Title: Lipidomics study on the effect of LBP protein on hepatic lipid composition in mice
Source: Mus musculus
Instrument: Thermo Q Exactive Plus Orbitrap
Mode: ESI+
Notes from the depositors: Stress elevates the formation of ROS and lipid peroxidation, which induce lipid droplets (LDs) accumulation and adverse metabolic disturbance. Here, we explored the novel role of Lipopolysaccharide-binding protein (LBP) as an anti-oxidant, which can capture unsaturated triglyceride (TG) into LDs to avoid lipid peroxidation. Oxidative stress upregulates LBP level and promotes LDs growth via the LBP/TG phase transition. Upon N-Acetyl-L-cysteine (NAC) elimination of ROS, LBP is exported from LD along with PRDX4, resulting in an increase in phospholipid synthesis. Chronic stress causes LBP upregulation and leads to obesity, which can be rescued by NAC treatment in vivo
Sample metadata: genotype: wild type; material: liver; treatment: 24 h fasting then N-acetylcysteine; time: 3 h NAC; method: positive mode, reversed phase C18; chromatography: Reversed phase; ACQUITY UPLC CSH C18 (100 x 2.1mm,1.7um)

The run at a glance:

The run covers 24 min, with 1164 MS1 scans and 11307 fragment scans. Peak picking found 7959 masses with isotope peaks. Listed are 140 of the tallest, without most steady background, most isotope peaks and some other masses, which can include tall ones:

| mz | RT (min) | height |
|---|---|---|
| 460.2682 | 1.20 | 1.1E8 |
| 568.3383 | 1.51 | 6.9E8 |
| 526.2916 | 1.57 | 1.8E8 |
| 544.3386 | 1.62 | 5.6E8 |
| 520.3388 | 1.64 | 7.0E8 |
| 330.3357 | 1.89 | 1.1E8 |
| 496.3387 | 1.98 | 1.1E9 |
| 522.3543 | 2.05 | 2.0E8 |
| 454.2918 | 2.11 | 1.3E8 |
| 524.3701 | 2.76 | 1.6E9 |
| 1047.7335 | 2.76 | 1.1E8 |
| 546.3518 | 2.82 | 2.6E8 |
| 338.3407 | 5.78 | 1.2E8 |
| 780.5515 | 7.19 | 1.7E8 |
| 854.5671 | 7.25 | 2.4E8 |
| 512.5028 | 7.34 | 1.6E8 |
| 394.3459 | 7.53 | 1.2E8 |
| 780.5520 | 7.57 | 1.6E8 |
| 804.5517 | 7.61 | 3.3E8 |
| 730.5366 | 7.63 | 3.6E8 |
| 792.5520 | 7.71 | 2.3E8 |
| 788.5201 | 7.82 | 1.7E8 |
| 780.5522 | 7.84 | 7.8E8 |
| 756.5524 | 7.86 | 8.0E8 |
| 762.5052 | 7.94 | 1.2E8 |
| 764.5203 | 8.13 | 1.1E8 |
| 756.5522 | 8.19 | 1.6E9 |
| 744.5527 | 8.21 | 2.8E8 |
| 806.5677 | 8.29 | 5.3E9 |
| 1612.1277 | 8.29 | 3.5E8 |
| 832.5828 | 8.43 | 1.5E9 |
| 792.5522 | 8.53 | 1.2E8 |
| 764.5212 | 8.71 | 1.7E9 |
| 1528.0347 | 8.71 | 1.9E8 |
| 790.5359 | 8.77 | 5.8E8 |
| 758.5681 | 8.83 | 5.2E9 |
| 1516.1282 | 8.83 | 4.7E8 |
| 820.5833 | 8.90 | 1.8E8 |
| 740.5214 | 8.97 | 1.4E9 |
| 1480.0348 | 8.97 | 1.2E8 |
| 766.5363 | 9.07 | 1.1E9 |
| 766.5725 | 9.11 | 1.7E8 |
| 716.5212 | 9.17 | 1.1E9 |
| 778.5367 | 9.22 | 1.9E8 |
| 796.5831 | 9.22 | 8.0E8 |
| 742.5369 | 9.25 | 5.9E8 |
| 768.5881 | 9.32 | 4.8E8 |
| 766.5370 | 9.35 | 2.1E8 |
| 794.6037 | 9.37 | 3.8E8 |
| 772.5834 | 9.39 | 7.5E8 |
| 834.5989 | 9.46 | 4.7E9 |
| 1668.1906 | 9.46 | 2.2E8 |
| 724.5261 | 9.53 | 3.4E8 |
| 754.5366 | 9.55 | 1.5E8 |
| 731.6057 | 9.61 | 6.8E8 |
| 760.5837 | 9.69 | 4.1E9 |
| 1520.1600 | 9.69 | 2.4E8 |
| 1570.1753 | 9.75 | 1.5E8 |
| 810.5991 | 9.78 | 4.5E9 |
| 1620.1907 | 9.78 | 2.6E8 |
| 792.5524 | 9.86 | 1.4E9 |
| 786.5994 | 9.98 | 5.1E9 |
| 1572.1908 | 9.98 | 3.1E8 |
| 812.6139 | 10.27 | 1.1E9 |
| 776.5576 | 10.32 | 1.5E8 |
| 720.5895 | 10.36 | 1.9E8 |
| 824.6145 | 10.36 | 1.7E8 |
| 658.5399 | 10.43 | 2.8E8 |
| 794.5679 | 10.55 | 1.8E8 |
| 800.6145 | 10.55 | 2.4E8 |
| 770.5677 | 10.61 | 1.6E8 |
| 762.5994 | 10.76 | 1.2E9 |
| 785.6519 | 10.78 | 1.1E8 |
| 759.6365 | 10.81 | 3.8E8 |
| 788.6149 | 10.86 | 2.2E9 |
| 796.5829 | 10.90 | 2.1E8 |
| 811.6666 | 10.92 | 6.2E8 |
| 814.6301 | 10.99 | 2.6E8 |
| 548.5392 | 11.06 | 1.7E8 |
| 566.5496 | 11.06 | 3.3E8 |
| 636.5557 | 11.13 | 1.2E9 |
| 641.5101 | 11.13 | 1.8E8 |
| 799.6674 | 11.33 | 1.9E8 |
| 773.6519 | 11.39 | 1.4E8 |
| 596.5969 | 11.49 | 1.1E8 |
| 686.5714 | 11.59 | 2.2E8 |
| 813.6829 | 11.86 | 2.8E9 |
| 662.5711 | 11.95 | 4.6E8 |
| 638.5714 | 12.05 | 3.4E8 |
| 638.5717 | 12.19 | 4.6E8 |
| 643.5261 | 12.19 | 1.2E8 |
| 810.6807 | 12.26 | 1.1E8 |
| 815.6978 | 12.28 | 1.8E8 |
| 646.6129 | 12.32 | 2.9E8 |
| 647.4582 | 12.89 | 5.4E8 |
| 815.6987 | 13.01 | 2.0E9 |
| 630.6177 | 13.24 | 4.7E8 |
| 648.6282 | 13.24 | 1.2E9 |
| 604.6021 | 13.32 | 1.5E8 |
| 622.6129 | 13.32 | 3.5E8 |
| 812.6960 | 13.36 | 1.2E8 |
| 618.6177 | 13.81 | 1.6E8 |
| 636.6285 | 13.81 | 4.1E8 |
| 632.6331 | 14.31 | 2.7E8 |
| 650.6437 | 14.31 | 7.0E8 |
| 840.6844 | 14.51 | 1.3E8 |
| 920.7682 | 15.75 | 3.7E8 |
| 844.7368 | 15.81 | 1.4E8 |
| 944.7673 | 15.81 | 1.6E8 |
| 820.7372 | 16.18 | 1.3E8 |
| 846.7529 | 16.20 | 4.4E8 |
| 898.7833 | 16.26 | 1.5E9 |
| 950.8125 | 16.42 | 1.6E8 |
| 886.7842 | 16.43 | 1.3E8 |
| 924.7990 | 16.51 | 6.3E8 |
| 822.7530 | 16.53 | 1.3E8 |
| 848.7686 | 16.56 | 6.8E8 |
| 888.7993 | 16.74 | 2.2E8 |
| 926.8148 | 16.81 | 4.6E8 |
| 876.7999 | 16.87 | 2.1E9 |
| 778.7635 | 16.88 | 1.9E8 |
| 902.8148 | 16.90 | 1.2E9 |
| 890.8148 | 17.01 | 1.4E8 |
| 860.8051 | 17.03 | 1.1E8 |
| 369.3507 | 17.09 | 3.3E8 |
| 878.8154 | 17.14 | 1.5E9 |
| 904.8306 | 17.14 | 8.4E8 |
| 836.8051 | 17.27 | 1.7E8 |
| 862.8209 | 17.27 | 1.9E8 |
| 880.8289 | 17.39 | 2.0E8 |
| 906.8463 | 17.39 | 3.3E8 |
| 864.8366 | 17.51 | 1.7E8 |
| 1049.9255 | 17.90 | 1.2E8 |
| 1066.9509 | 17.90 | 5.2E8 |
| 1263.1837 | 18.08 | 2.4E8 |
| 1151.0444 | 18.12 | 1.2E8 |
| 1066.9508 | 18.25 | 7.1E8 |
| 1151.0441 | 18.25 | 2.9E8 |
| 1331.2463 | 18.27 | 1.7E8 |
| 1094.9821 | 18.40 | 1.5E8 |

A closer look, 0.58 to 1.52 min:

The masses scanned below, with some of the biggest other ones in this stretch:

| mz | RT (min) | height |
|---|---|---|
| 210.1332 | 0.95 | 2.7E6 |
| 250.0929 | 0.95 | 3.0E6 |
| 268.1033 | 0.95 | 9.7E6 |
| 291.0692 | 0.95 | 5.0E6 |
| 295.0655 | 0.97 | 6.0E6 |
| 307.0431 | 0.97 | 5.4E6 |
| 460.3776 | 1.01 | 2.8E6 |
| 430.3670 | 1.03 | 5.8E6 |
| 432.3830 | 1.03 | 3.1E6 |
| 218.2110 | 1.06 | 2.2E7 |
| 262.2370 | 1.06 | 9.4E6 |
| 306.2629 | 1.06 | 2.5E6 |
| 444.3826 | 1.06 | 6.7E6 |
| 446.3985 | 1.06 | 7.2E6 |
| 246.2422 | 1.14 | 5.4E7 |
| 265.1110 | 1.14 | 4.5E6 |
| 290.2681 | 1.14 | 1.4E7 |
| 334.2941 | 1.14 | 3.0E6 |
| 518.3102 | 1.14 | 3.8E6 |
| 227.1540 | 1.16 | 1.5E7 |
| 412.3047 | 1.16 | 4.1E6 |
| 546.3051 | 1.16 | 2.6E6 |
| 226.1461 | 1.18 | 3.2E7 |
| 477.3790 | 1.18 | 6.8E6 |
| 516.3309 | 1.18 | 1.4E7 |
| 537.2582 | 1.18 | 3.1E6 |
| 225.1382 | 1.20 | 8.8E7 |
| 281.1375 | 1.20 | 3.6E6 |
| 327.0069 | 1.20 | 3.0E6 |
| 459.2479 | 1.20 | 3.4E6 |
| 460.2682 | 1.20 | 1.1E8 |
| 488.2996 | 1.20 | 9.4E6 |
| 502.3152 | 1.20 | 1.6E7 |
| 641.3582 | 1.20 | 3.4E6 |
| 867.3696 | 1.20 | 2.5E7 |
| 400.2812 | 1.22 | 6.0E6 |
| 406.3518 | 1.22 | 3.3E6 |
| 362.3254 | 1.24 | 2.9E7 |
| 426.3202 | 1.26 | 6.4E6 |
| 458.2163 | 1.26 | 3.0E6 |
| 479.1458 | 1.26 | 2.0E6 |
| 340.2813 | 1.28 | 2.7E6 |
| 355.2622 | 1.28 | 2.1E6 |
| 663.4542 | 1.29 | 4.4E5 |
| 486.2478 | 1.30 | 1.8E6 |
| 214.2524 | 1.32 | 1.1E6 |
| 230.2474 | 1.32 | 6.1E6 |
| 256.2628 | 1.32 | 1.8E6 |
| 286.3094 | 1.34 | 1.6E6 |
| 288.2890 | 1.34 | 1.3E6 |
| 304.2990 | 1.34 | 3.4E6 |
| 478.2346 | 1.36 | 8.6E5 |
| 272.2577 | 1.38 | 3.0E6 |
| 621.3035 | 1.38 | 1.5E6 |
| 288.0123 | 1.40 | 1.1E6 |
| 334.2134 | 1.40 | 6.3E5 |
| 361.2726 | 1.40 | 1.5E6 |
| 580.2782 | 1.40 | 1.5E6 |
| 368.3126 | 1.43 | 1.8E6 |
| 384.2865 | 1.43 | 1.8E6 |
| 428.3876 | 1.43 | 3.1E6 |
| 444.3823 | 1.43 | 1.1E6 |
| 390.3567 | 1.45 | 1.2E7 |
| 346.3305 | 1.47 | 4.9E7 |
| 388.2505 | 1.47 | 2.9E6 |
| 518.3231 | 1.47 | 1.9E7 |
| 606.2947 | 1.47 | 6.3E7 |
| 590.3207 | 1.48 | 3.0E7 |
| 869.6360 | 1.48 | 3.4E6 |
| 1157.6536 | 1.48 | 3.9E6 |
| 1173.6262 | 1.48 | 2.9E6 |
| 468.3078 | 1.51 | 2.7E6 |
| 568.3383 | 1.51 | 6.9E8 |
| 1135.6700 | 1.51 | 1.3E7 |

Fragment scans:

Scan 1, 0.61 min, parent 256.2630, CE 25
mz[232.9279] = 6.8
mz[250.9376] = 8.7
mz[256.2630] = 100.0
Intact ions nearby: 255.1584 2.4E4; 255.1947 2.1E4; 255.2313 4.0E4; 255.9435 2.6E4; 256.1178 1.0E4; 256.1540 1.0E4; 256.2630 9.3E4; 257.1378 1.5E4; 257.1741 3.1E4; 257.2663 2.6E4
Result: Best ion formula, uncertain: C16H34NO+. This ion alone may not settle the call.

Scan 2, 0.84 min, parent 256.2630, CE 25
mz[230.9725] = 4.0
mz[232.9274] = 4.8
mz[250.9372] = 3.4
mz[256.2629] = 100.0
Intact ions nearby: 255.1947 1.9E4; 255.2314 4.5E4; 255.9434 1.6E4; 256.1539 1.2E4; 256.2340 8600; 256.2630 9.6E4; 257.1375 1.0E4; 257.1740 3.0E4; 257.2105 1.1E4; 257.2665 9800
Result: Best ion formula, uncertain: C16H34NO+.

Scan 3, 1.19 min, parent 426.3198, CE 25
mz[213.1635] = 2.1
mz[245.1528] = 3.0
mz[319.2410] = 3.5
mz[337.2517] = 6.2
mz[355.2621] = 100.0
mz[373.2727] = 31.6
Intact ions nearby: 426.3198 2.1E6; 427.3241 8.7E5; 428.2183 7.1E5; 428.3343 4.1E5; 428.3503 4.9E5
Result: Tentatively cholic acid, CC(CCC(=O)O)C1CCC2C3C(O)CC4CC(O)CCC4(C)C3CC(O)C12C (C24H40O5, [M+NH4]+). Class: Steroids and steroid derivatives.
Peak formulas, by exact mass:
m/z 337.2517 C24H33O+
m/z 355.2621 C24H35O2+
m/z 373.2727 C24H37O3+ (loss of 2 H2O + NH3)
Possible structures for C24H40O5 [M+NH4]+ (probability):
cholic acid, CC(CCC(=O)O)C1CCC2C3C(O)CC4CC(O)CCC4(C)C3CC(O)C12C, p=64%
avicholic acid, CC(CCC(=O)O)C1C(O)CC2C3C(O)CC4CC(O)CCC4(C)C3CCC21C, p=4%
something else, p=32%

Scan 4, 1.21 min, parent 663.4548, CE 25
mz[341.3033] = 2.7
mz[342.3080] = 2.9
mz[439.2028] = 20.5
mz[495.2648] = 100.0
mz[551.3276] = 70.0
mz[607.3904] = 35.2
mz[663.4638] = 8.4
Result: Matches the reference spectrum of Tris(2,4-di-tert-butylphenyl)phosphate. Formula C42H63O4P, ion [M+H]+, structure CC(C)(C)c1ccc(OP(=O)(Oc2ccc(C(C)(C)C)cc2C(C)(C)C)Oc2ccc(C(C)(C)C)cc2C(C)(C)C)c(C(C)(C)C)c1. Isomers are not excluded.
Peak formulas, by exact mass:
m/z 439.2028 C26H32O4P+
m/z 495.2648 C30H40O4P+ (loss of C12H24)
m/z 551.3276 C34H48O4P+ (loss of C8H16)
m/z 607.3904 C38H56O4P+ (loss of C4H8)

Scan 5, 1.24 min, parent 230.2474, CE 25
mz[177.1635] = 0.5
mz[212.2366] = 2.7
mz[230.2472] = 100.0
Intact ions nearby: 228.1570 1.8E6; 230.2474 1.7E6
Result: Ion formula C14H32NO+; adduct and structure open. This scan alone may not settle the call.

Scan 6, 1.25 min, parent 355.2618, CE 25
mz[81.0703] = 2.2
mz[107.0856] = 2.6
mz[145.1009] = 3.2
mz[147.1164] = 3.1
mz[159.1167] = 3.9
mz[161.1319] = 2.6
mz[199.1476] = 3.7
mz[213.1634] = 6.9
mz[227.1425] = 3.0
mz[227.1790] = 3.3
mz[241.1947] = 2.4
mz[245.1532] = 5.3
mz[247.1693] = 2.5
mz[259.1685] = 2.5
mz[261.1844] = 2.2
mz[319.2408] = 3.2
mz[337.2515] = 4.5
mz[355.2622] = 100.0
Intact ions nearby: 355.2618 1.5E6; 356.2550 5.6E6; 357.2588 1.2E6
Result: Appears at about the same time as scan 3, which has this ion among its fragments, so it may be a piece formed before the scan. From this scan alone: C24H35O2+; most likely C24H38O4 as [M+H-2H2O]+. No structure assigned. Class: Steroids and steroid derivatives.
Peak formulas, by exact mass:
m/z 81.0703 C6H9+
m/z 107.0856 C8H11+
m/z 145.1009 C11H13+
m/z 147.1164 C11H15+
m/z 159.1167 C12H15+ (loss of C12H20O2)
m/z 161.1319 C12H17+ (loss of C12H18O2)
m/z 199.1476 C15H19+ (loss of C9H16O2)
m/z 213.1634 C16H21+ (loss of C8H14O2)
m/z 227.1425 C16H19O+ (loss of C8H16O)
m/z 227.1790 C17H23+ (loss of C7H12O2)
m/z 241.1947 C18H25+ (loss of C6H10O2)
m/z 245.1532 C16H21O2+ (loss of C8H14)
m/z 247.1693 C16H23O2+ (loss of C8H12)
m/z 259.1685 C17H23O2+ (loss of C7H12)
m/z 261.1844 C17H25O2+ (loss of C7H10)
m/z 355.2622 C24H35O2+ precursor
Possible structures for C24H38O4 [M+H-2H2O]+ (probability):
Apocholic acid, CC(CCC(=O)O)C1CCC2=C3CCC4CC(O)CCC4(C)C3CC(O)C21C, p=14%
CC(CCC(=O)O)C1CCC2C3C(O)CC4CCC=CC4(C)C3CC(O)C12C, p=8%
something else, p=78%

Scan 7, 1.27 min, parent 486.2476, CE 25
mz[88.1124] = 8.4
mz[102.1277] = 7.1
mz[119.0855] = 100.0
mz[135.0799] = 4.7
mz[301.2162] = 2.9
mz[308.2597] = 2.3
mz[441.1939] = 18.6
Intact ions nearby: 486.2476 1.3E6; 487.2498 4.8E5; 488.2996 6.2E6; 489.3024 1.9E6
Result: Low-mass fragments fit 119.0855 C9H11+, 102.1277 C6H16N+, 88.1124 C5H14N+.

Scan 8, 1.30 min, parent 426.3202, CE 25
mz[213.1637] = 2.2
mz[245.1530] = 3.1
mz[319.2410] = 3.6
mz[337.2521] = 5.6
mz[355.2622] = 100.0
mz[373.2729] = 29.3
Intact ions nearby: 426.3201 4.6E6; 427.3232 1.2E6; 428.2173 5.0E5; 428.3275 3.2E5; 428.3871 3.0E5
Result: Tentatively cholic acid, CC(CCC(=O)O)C1CCC2C3C(O)CC4CC(O)CCC4(C)C3CC(O)C12C (C24H40O5, [M+NH4]+). Class: Steroids and steroid derivatives.
Peak formulas, by exact mass:
m/z 337.2521 C24H33O+
m/z 355.2622 C24H35O2+
m/z 373.2729 C24H37O3+ (loss of 2 H2O + NH3)
Possible structures for C24H40O5 [M+NH4]+ (probability):
cholic acid, CC(CCC(=O)O)C1CCC2C3C(O)CC4CC(O)CCC4(C)C3CC(O)C12C, p=64%
avicholic acid, CC(CCC(=O)O)C1C(O)CC2C3C(O)CC4CC(O)CCC4(C)C3CCC21C, p=4%
something else, p=32%

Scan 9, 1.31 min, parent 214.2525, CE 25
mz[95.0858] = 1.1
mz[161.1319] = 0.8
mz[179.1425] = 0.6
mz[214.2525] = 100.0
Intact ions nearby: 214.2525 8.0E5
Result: Ion formula C14H32N+; adduct and structure open.

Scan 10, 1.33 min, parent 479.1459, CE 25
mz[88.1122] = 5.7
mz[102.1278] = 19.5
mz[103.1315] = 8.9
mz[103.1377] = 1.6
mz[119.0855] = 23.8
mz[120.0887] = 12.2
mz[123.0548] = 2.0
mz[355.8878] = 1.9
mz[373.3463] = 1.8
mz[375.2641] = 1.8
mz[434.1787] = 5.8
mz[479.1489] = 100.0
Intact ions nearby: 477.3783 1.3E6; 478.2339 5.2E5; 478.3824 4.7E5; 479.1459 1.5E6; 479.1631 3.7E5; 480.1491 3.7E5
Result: Best ion formula, uncertain: C25H28KO7+. This ion alone may not settle the call.

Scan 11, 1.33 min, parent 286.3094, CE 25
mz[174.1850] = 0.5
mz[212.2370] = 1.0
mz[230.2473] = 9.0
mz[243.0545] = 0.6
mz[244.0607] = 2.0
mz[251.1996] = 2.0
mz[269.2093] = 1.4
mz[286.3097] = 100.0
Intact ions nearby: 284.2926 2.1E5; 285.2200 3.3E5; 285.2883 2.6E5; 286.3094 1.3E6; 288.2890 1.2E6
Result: Best ion formula, uncertain: C18H40NO+.
Peak formulas, by exact mass:
m/z 174.1850 C10H24NO+ (loss of C8H16)
m/z 212.2370 C14H30N+ (loss of C4H10O)
m/z 230.2473 C14H32NO+ (loss of C4H8)
m/z 286.3097 C18H40NO+ precursor

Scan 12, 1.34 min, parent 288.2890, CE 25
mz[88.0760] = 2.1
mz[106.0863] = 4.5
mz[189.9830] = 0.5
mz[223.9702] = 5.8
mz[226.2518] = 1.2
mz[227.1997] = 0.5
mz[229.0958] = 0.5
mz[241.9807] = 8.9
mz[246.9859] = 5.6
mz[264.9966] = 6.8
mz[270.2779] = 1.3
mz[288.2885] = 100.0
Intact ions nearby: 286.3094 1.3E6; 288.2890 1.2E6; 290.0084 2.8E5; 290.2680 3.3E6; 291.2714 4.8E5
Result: Low-mass fragments fit 106.0863 C4H12NO2+, 88.0760 C4H10NO+.

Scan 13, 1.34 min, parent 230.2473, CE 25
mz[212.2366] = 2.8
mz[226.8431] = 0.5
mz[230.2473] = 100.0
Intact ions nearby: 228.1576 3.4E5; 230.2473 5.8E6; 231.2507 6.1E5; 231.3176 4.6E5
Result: Ion formula C14H32NO+; adduct and structure open. This scan alone may not settle the call.

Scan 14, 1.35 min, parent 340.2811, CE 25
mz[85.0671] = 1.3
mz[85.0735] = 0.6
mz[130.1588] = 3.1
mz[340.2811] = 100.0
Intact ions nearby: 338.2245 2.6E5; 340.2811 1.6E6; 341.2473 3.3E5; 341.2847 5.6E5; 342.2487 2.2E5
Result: Ion formula C18H39NNaO3+; adduct and structure open. This ion alone may not settle the call.
Peak formulas, by exact mass:
m/z 130.1588 C8H20N+
m/z 340.2811 C18H39NNaO3+ precursor

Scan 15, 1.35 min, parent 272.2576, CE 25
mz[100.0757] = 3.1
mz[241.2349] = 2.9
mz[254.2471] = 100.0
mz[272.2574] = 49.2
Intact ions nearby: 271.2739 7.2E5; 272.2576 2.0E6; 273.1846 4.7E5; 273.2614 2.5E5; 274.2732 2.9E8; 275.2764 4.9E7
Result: Ion formula C16H34NO2+; adduct and structure open. This scan alone may not settle the call.

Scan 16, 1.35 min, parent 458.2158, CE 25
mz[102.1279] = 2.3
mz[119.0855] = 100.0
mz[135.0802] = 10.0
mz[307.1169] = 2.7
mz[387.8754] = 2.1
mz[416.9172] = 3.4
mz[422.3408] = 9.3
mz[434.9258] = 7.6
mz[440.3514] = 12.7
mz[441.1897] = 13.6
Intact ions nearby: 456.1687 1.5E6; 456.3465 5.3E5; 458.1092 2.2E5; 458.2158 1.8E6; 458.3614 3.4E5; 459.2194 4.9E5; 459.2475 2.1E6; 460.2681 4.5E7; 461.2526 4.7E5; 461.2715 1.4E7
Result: Best ion formula, uncertain: C25H32NO7+.
Peak formulas, by exact mass:
m/z 119.0855 C9H11+
m/z 135.0802 C9H11O+
m/z 441.1897 C25H29O7+ (loss of NH3)

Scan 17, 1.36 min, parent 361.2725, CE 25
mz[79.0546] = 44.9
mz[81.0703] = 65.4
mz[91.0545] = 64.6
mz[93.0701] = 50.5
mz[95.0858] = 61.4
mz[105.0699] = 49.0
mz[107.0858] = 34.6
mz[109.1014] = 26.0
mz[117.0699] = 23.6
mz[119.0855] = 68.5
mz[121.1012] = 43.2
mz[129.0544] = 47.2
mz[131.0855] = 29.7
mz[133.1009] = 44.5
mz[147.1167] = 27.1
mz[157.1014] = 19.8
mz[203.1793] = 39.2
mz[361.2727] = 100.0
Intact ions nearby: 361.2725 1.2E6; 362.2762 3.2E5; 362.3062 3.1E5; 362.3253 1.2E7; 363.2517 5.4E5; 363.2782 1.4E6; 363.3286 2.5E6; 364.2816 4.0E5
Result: Ion formula C23H37O3+; adduct and structure open.
Peak formulas, by exact mass:
m/z 79.0546 C6H7+
m/z 81.0703 C6H9+
m/z 91.0545 C7H7+
m/z 93.0701 C7H9+
m/z 95.0858 C7H11+
m/z 105.0699 C8H9+
m/z 107.0858 C8H11+
m/z 109.1014 C8H13+
m/z 117.0699 C9H9+
m/z 119.0855 C9H11+
m/z 121.1012 C9H13+
m/z 129.0544 C6H9O3+
m/z 131.0855 C10H11+
m/z 133.1009 C10H13+
m/z 147.1167 C11H15+
m/z 157.1014 C12H13+
m/z 203.1793 C15H23+ (loss of C8H14O3)
m/z 361.2727 C23H37O3+ precursor

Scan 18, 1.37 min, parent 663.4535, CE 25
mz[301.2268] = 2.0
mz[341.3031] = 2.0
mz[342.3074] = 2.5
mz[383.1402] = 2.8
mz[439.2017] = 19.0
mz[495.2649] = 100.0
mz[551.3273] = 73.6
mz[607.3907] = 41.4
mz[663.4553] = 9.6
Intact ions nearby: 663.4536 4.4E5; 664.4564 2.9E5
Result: Level 2: Tris(2,4-di-tert-butylphenyl)phosphate | C42H63O4P | [M+H]+ | CC(C)(C)c1ccc(OP(=O)(Oc2ccc(C(C)(C)C)cc2C(C)(C)C)Oc2ccc(C(C)(C)C)cc2C(C)(C)C)c(C(C)(C)C)c1. Class: Organic acids and derivatives / Organic phosphoric acids and derivatives.
Peak formulas, by exact mass:
m/z 383.1402 C22H24O4P+
m/z 495.2649 C30H40O4P+ (loss of C12H24)
m/z 551.3273 C34H48O4P+ (loss of C8H16)
m/z 607.3907 C38H56O4P+ (loss of C4H8)
m/z 663.4553 C42H64O4P+ precursor

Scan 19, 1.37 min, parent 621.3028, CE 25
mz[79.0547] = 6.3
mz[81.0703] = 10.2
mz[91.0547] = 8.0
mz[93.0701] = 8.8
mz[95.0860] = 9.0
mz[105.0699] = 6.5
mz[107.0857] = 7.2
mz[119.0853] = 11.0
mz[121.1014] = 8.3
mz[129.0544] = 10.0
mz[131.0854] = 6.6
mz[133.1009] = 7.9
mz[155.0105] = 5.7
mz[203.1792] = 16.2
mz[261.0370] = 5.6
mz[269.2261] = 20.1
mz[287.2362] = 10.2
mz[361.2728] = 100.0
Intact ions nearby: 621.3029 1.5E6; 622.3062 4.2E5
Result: A weak lead: LPI 20:4, C29H49O12P, [M+H]+.
Peak formulas, by exact mass:
m/z 79.0547 C6H7+
m/z 81.0703 C6H9+
m/z 91.0547 C7H7+
m/z 93.0701 C7H9+
m/z 95.0860 C7H11+
m/z 105.0699 C8H9+
m/z 107.0857 C8H11+
m/z 119.0853 C9H11+
m/z 121.1014 C9H13+
m/z 129.0544 C6H9O3+
m/z 131.0854 C10H11+
m/z 133.1009 C10H13+
m/z 155.0105 C3H8O5P+
m/z 203.1792 C15H23+
m/z 261.0370 C6H14O9P+
m/z 269.2261 C20H29+
m/z 287.2362 C20H31O+
m/z 361.2728 C23H37O3+

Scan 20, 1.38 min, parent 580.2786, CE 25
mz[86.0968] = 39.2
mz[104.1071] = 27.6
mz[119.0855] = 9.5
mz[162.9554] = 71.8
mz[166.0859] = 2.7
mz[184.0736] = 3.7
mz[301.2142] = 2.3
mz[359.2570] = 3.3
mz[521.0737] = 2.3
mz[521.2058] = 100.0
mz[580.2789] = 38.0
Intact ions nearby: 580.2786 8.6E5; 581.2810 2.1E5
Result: A weak lead: LPC 20:5, C28H48NO7P, [M+K]+.
Peak formulas, by exact mass:
m/z 86.0968 C5H12N+
m/z 104.1071 C5H14NO+
m/z 119.0855 C9H11+
m/z 162.9554 C2H5KO4P+
m/z 521.2058 C25H39KO7P+ (loss of C3H9N)
m/z 580.2789 C28H48KNO7P+ precursor

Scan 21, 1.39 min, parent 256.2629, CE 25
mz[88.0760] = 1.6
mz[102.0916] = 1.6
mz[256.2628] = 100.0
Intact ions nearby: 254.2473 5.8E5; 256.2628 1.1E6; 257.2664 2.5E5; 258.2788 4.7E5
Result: C16H34NO+; most likely C16H33NO as [M+H]+. No structure assigned.
Peak formulas, by exact mass:
m/z 88.0760 C4H10NO+ (loss of C12H24)
m/z 102.0916 C5H12NO+ (loss of C11H22)
m/z 256.2628 C16H34NO+ precursor

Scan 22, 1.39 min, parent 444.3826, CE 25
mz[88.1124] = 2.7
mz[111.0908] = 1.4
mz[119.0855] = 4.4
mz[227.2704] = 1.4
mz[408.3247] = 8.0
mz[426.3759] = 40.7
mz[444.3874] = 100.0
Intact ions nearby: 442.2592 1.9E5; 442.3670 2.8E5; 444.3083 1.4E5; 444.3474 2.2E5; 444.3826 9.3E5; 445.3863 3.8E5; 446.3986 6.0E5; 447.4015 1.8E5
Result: Formula candidates: C29H50NO2+ 0.96. Top candidate: [M+H]+ of C29H49NO2. Assuming C29H50NO2+: fragment formulas: 426.3759 C29H48NO+, 119.0855 C9H11+, 88.1124 C5H14N+.

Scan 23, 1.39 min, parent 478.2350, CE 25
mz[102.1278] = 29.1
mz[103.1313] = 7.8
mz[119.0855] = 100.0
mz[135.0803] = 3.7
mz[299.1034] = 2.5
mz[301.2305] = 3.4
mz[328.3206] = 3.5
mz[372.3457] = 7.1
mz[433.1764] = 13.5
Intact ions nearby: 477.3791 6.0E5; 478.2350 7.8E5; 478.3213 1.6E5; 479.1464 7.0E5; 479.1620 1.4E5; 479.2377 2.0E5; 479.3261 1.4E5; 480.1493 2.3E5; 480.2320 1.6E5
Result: Low-mass fragments fit 119.0855 C9H11+, 102.1278 C6H16N+.

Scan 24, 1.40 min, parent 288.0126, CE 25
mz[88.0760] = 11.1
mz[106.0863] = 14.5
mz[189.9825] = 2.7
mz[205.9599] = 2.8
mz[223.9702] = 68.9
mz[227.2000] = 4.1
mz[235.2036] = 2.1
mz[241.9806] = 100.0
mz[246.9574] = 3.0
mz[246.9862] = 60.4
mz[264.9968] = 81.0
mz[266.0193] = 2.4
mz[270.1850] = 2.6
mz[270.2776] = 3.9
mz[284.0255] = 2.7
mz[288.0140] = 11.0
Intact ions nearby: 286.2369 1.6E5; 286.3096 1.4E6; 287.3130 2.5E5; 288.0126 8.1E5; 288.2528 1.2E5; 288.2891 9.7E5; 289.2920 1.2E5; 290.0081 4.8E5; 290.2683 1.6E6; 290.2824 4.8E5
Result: Unknown. The spectrum may be mixed.

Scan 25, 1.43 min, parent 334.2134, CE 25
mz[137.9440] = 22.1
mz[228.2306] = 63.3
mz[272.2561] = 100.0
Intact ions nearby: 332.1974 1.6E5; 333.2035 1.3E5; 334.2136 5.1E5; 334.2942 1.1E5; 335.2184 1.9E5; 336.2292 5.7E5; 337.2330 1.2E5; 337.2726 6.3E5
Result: Ion formula C18H33KNO2+; adduct and structure open. This ion alone may not settle the call.

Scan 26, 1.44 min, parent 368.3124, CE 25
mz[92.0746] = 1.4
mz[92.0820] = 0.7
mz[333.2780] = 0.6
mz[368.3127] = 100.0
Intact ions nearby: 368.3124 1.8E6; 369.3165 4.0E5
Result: Ion formula C20H43NNaO3+; adduct and structure open. This ion alone may not settle the call.

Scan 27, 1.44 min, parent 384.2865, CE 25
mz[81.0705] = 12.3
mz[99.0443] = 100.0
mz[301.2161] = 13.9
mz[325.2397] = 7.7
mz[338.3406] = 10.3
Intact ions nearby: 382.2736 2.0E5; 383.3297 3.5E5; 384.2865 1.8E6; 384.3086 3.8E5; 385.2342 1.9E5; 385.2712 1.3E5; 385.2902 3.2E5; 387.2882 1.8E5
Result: [M+K]+ of C20H43NO3; a weak lead is 2-[2-(2-hydroxyethoxy)ethyl-tetradecylamino]ethanol, CCCCCCCCCCCCCCN(CCO)CCOCCO or something close to it. This ion alone may not settle the call.
Peak formulas, by exact mass:
m/z 81.0705 C6H9+
m/z 99.0443 C5H7O2+

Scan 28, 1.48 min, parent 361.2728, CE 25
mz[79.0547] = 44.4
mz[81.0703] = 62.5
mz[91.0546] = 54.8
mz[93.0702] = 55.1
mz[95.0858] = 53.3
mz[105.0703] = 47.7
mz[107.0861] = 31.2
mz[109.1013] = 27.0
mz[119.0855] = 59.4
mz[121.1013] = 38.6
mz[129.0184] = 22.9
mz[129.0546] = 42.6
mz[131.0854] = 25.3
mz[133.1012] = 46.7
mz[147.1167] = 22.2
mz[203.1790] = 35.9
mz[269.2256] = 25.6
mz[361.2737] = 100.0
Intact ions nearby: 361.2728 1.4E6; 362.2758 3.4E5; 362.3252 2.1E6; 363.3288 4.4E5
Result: Ion formula C23H37O3+; adduct and structure open.
Peak formulas, by exact mass:
m/z 79.0547 C6H7+
m/z 81.0703 C6H9+
m/z 91.0546 C7H7+
m/z 93.0702 C7H9+
m/z 95.0858 C7H11+
m/z 105.0703 C8H9+
m/z 107.0861 C8H11+
m/z 109.1013 C8H13+
m/z 119.0855 C9H11+
m/z 121.1013 C9H13+
m/z 129.0546 C6H9O3+
m/z 131.0854 C10H11+
m/z 133.1012 C10H13+
m/z 147.1167 C11H15+
m/z 203.1790 C15H23+ (loss of C8H14O3)
m/z 269.2256 C20H29+ (loss of C3H8O3)
m/z 361.2737 C23H37O3+ precursor

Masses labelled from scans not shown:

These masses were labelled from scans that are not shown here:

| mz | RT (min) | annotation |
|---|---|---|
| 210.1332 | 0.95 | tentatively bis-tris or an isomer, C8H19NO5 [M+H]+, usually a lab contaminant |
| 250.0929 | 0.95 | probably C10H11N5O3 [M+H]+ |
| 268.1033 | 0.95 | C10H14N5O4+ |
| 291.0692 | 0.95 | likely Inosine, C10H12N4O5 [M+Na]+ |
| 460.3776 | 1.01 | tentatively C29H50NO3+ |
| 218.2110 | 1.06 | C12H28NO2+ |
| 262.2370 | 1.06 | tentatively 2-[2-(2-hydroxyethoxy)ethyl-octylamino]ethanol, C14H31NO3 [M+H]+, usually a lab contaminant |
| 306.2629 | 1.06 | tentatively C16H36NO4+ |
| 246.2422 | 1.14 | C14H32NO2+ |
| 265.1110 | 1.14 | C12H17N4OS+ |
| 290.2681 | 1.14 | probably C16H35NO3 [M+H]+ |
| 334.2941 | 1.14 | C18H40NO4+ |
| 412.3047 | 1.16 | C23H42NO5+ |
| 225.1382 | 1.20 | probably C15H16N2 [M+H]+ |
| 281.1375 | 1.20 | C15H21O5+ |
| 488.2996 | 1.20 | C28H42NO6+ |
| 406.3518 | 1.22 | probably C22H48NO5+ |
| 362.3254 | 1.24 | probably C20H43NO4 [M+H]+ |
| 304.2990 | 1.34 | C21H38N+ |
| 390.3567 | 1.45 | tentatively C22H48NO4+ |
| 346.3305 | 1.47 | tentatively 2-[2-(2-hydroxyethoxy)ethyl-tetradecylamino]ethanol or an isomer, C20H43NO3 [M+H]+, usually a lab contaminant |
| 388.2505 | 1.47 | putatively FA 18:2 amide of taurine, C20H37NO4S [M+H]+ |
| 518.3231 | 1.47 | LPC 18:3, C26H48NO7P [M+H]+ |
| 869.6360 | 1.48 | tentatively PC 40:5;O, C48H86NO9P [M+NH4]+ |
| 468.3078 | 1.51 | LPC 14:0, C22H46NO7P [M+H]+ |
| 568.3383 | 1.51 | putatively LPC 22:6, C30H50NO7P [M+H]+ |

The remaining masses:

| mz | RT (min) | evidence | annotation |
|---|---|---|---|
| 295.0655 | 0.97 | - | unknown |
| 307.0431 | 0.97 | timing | probably [M+K]+ of the molecule that gives 291.0692 (likely Inosine) |
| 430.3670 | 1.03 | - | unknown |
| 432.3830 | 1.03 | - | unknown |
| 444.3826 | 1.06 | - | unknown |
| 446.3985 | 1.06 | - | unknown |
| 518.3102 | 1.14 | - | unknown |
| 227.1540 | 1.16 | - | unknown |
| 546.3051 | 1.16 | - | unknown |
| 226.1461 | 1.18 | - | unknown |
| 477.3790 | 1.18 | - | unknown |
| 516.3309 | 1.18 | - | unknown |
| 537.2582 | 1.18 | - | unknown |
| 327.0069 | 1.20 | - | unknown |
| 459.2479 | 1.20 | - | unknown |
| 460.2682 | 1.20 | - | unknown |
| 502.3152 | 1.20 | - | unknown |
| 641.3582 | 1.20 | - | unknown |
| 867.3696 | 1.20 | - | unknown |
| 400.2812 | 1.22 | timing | probably [M+K]+ of the molecule that gives 362.3254 (C20H43NO4) |
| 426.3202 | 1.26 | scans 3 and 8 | tentatively cholic acid, C24H40O5 [M+NH4]+ |
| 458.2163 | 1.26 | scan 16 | tentatively C25H32NO7+ |
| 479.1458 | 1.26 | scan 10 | tentatively C25H28KO7+ |
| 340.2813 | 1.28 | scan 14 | probably C18H39NNaO3+ |
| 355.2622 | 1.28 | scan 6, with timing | C24H35O2+, probably an in-source fragment of the molecule that gives 426.3202 (tentatively cholic acid) |
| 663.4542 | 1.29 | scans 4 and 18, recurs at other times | putatively Tris(2,4-di-tert-butylphenyl)phosphate, C42H63O4P [M+H]+, usually a lab contaminant (perhaps background, or a peak's tail) |
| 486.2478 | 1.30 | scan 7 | unknown |
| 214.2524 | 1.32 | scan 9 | probably C14H32N+ |
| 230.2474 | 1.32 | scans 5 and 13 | probably C14H32NO+ |
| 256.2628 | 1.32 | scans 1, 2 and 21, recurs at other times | probably C16H33NO [M+H]+ (perhaps background, or a peak's tail) |
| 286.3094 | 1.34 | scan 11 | tentatively C18H40NO+ |
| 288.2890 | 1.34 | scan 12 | unknown |
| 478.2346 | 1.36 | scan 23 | unknown |
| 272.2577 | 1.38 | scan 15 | probably C16H34NO2+ |
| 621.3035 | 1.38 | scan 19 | tentatively LPI 20:4, C29H49O12P [M+H]+ |
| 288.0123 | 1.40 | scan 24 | unknown |
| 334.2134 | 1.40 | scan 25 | probably C18H33KNO2+ |
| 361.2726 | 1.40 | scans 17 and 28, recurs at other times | C23H37O3+ (perhaps background, or a peak's tail) |
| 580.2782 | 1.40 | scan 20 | tentatively LPC 20:5, C28H48NO7P [M+K]+ |
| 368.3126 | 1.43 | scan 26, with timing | probably [M+Na]+ of the molecule that gives 384.2865 (C20H43NO3), usually a lab contaminant |
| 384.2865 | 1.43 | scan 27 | tentatively 2-[2-(2-hydroxyethoxy)ethyl-tetradecylamino]ethanol or an isomer, C20H43NO3 [M+K]+, usually a lab contaminant |
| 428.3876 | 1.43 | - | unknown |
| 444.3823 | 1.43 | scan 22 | unknown |
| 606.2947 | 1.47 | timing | probably [M+K]+ of the molecule that gives 568.3383 (putatively LPC 22:6) |
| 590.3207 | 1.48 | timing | probably [M+Na]+ of the molecule that gives 568.3383 (putatively LPC 22:6) |
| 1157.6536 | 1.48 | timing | probably [2M+Na]+ of the molecule that gives 568.3383 (putatively LPC 22:6) |
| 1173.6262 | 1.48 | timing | probably [2M+K]+ of the molecule that gives 568.3383 (putatively LPC 22:6) |
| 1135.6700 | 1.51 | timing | probably [2M+H]+ of the molecule that gives 568.3383 (putatively LPC 22:6) |

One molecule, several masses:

- At 0.95 min, 2 masses probably come from one molecule, likely Inosine (C10H12N4O5): 291.0692 [M+Na]+ and 307.0431 [M+K]+.
- At 1.24 min, 2 masses probably come from one molecule, C20H43NO4: 362.3254 [M+H]+ and 400.2812 [M+K]+.
- At 1.26 min, 2 masses probably come from one molecule, tentatively cholic acid (C24H40O5): 426.3202 [M+NH4]+ and 355.2622 fragment.
- At 1.43 min, 2 masses probably come from one molecule, tentatively 2-[2-(2-hydroxyethoxy)ethyl-tetradecylamino]ethanol or an isomer (C20H43NO3), usually a lab contaminant: 384.2865 [M+K]+ and 368.3126 [M+Na]+.
- At 1.51 min, 6 masses probably come from one molecule, putatively LPC 22:6 (C30H50NO7P): 568.3383 [M+H]+, 590.3207 [M+Na]+, 606.2947 [M+K]+, 1135.6700 [2M+H]+, 1157.6536 [2M+Na]+ and 1173.6262 [2M+K]+.